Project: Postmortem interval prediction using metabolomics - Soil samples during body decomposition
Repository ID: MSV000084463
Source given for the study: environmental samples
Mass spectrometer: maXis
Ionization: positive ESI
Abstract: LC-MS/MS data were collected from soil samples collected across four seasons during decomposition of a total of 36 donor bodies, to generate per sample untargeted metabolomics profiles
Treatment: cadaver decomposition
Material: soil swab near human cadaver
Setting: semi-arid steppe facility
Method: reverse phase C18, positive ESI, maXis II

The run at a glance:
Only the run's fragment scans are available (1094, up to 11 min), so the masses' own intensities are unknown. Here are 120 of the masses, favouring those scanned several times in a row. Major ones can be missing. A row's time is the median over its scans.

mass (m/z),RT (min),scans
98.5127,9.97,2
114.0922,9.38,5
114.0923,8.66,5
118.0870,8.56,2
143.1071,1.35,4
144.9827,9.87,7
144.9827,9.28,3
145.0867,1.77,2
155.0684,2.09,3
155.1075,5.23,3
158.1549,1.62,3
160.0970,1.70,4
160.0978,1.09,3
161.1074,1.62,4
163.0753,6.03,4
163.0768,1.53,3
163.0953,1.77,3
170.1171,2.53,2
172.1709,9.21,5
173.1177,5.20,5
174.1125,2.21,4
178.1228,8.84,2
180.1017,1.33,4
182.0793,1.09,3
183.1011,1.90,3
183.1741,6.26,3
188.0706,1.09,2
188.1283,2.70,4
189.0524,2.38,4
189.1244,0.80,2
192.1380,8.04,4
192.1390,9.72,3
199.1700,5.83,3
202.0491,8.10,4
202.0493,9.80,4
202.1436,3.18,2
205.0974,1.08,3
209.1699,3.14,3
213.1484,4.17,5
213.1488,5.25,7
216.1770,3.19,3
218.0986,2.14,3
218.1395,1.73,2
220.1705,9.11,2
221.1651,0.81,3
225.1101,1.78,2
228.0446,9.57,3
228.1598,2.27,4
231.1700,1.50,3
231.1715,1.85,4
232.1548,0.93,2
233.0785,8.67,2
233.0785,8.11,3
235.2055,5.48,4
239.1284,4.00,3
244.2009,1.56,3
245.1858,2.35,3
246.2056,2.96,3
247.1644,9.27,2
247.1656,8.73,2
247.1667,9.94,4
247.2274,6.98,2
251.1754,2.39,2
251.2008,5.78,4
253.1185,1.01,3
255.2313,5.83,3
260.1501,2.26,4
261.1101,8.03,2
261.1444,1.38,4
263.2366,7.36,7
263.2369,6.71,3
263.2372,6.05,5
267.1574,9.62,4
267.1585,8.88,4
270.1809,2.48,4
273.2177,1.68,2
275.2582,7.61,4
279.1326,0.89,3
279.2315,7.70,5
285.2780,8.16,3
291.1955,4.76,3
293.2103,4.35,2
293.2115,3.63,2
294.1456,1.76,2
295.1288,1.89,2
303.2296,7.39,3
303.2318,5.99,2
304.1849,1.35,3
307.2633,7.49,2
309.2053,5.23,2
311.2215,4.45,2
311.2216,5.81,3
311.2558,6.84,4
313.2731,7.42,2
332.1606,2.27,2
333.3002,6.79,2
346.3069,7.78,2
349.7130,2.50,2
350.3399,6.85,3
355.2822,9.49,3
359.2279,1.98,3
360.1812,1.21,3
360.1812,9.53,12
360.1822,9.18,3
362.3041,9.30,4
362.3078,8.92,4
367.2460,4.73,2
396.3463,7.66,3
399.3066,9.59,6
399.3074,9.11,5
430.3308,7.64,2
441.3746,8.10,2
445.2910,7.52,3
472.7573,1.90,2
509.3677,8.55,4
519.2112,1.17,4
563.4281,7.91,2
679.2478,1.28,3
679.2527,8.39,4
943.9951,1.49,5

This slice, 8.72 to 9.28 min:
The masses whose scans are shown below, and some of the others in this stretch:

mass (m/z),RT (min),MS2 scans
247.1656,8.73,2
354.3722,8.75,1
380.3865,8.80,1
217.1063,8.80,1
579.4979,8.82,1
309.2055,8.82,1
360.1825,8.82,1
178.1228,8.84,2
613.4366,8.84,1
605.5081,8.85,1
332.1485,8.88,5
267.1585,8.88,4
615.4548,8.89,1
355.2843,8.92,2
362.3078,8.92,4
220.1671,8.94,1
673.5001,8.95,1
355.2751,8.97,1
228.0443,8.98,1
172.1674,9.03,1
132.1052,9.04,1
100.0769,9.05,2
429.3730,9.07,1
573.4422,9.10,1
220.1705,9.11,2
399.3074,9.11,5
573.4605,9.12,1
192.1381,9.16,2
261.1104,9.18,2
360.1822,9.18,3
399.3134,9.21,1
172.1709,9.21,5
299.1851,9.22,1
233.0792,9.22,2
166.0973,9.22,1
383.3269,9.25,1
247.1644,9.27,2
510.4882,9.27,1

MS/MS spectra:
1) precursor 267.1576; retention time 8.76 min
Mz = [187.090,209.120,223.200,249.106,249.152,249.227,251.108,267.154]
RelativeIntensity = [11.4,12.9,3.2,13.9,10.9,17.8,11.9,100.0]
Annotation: Tentative composition C13H24NaO4+. This scan alone may not settle the call.

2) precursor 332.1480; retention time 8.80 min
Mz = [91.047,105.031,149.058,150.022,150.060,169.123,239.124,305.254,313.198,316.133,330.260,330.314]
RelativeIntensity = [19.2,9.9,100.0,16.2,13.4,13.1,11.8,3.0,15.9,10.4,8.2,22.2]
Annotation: The ion is C18H22NO5+. This scan alone may not settle the call.
Assigned peaks: m/z 149.058 C9H9O2+; m/z 169.123 C10H17O2+

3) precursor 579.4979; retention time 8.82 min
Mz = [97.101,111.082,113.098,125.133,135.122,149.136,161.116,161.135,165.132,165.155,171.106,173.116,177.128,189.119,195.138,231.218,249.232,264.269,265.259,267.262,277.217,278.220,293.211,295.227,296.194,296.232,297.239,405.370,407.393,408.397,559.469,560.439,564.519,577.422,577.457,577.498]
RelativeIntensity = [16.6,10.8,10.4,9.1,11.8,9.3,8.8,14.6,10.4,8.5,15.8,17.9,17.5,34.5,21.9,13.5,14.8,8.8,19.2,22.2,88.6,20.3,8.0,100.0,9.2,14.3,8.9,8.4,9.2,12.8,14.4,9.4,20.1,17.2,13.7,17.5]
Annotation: Tentative composition C36H67O5+.
Assigned peaks: m/z 97.101 C7H13+; m/z 111.082 C7H11O+; m/z 125.133 C9H17+; m/z 161.116 C8H17O3+; m/z 173.116 C9H17O3+; m/z 177.128 C12H17O+; m/z 195.138 C12H19O2+; m/z 277.217 C18H29O2+; m/z 293.211 C18H29O3+; m/z 295.227 C18H31O3+; m/z 297.239 C18H33O3+; m/z 405.370 C27H49O2+; m/z 407.393 C27H51O2+

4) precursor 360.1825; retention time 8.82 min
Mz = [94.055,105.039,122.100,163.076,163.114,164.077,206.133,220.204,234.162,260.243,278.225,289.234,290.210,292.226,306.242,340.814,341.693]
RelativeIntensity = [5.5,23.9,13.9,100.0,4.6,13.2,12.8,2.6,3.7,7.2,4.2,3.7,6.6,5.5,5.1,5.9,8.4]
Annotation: [M+NH4]+ of C20H22O5; a weak lead is Di(propylene glycol) dibenzoate, CC(COCC(C)OC(=O)c1ccccc1)OC(=O)c1ccccc1 or something close to it. This scan alone may not settle the call.
Candidates for C20H22O5 [M+NH4]+, with the chance of each: Di(propylene glycol) dibenzoate, CC(COCC(C)OC(=O)c1ccccc1)OC(=O)c1ccccc1 (26%); 2-(2-benzoyloxypropoxy)propyl benzoate, CC(COC(=O)c1ccccc1)OCC(C)OC(=O)c1ccccc1 (9%); 2-(1-benzoyloxypropan-2-yloxy)propyl benzoate, CC(COC(=O)c1ccccc1)OC(C)COC(=O)c1ccccc1 (8%); 3-(3-benzoyloxypropoxy)propyl benzoate, O=C(OCCCOCCCOC(=O)c1ccccc1)c1ccccc1 (6%); something else (51%)
Assigned peaks: m/z 163.076 C10H11O2+

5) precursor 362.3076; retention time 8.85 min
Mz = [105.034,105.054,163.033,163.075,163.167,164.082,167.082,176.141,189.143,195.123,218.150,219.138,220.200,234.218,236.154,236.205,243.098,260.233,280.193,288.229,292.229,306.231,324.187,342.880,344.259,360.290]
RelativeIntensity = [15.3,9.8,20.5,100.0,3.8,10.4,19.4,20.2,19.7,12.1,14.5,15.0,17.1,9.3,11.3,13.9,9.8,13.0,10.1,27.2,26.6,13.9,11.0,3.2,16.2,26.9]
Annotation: Small ions: 105.054 C4H9O3+. Formula candidates: C23H40NO2+ 0.25. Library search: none.

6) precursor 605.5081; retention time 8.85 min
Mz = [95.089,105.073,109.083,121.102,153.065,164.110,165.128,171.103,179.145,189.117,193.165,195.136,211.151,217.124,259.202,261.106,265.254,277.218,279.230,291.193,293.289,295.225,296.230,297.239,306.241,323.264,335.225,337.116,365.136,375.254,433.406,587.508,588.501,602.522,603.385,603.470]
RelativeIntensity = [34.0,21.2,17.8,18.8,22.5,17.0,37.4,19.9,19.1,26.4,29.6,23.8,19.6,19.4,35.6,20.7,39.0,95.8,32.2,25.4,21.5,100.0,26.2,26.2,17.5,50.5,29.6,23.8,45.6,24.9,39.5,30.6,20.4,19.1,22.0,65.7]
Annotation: Small ions: 121.102 C9H13+. No formula scored well. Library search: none.

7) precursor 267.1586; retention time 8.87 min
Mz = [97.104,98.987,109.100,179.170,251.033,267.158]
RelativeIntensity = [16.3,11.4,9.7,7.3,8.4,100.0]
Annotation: Tentative composition C13H24NaO4+. This scan alone may not settle the call.

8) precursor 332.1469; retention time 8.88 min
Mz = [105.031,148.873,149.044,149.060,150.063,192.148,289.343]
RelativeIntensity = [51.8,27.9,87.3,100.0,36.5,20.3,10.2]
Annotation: The ion is C18H22NO5+. This scan alone may not settle the call.
Assigned peaks: m/z 149.044 C5H9O5+; m/z 149.060 C9H9O2+

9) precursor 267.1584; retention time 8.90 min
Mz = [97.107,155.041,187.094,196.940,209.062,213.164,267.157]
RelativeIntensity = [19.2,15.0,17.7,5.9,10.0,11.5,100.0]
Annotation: Tentative composition C13H24NaO4+. This scan alone may not settle the call.

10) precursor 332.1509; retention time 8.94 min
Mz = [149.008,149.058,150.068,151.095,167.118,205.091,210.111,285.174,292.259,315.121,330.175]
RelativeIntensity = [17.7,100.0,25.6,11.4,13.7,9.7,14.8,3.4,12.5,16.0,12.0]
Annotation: C18H22NO5+; most likely C18H18O5 as [M+NH4]+. No structure assigned.
Candidates for C18H18O5 [M+NH4]+, with the chance of each: Diethylene glycol dibenzoate, O=C(OCCOCCOC(=O)c1ccccc1)c1ccccc1 (38%); something else (62%)
Assigned peaks: m/z 149.058 C9H9O2+; m/z 151.095 C6H15O4+; m/z 210.111 C11H16NO3+; m/z 315.121 C18H19O5+ (NH3 lost)

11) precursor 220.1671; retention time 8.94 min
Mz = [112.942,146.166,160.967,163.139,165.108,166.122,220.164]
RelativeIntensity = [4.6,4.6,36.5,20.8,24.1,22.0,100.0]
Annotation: Losses from the precursor: C2H2O3 to 146.166. Small ions: 146.166 C7H20N3+. No formula scored well. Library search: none.

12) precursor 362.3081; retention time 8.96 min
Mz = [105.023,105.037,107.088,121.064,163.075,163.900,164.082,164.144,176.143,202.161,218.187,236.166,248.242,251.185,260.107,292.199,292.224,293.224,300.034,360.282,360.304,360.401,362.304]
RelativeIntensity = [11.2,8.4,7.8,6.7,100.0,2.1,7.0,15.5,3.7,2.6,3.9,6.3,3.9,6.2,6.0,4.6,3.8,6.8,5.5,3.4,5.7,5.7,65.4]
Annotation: Small ions: 164.144 C11H18N+. Formula candidates: C23H40NO2+ 0.19. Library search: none.

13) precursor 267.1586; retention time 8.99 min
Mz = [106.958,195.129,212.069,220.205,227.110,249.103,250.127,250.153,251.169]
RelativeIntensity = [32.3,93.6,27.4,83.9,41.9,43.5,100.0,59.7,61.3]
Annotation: Tentative composition C13H24NaO4+. This scan alone may not settle the call.

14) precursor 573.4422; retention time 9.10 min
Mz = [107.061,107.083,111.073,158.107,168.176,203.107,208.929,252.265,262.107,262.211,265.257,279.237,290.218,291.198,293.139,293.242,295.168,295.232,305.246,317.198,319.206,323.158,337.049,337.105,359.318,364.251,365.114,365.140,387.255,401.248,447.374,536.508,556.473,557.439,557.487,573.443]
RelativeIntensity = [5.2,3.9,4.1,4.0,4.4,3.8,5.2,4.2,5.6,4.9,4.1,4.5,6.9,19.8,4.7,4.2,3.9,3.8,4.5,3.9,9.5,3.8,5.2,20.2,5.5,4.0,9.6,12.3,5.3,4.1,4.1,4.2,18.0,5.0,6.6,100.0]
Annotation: Small ions: 168.176 C11H22N+. No formula scored well. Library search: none.

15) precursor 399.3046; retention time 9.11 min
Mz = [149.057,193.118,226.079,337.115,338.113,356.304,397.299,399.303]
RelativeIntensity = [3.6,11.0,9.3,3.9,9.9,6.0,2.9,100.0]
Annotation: Tentative composition C28H40Na+. This ion alone may not settle the call.

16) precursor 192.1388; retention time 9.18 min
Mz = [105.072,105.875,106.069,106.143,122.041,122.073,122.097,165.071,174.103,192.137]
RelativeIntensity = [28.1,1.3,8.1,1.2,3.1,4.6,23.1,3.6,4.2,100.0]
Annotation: Tentative composition C12H18NO+. This scan alone may not settle the call.

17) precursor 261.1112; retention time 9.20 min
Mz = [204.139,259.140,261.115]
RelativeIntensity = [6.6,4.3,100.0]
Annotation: Tentative composition C15H17O4+. This scan alone may not settle the call.

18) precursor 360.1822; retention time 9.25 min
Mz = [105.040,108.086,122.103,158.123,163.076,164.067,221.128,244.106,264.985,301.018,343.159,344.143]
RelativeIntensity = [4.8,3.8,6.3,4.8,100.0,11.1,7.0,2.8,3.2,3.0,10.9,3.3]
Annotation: Likely Di(propylene glycol) dibenzoate, CC(COCC(C)OC(=O)c1ccccc1)OC(=O)c1ccccc1 or a close isomer (C20H22O5, [M+NH4]+). This scan alone may not settle the call.
Candidates for C20H22O5 [M+NH4]+, with the chance of each: Di(propylene glycol) dibenzoate, CC(COCC(C)OC(=O)c1ccccc1)OC(=O)c1ccccc1 (46%); 2-(2-benzoyloxypropoxy)propyl benzoate, CC(COC(=O)c1ccccc1)OCC(C)OC(=O)c1ccccc1 (19%); 2-(1-benzoyloxypropan-2-yloxy)propyl benzoate, CC(COC(=O)c1ccccc1)OC(C)COC(=O)c1ccccc1 (9%); 3-(3-benzoyloxypropoxy)propyl benzoate, O=C(OCCCOCCCOC(=O)c1ccccc1)c1ccccc1 (8%); something else (18%)
Assigned peaks: m/z 163.076 C10H11O2+

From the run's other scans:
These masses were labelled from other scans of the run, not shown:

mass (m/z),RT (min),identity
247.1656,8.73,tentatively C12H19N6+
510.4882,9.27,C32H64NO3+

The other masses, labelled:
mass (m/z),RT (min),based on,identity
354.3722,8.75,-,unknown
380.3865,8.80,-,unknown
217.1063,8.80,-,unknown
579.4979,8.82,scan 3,tentatively C36H67O5+
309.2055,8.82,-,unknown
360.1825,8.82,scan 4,"tentatively Di(propylene glycol) dibenzoate or an isomer, C20H22O5 [M+NH4]+, usually a lab contaminant"
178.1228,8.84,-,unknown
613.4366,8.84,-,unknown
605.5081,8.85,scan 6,unknown
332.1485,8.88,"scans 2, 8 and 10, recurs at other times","probably C18H18O5 [M+NH4]+ (perhaps background, or a peak's tail)"
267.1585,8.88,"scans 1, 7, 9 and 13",tentatively C13H24NaO4+
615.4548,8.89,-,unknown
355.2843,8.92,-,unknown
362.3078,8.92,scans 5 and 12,unknown
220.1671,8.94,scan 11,unknown
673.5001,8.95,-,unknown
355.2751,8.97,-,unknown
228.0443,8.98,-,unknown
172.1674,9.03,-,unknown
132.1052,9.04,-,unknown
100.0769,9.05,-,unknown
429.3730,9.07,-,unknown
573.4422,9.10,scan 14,unknown
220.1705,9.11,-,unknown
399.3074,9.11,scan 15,tentatively C28H40Na+
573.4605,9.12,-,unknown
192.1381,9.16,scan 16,tentatively C12H18NO+
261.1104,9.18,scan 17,tentatively C15H17O4+
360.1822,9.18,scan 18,"likely Di(propylene glycol) dibenzoate or an isomer, C20H22O5 [M+NH4]+, usually a lab contaminant"
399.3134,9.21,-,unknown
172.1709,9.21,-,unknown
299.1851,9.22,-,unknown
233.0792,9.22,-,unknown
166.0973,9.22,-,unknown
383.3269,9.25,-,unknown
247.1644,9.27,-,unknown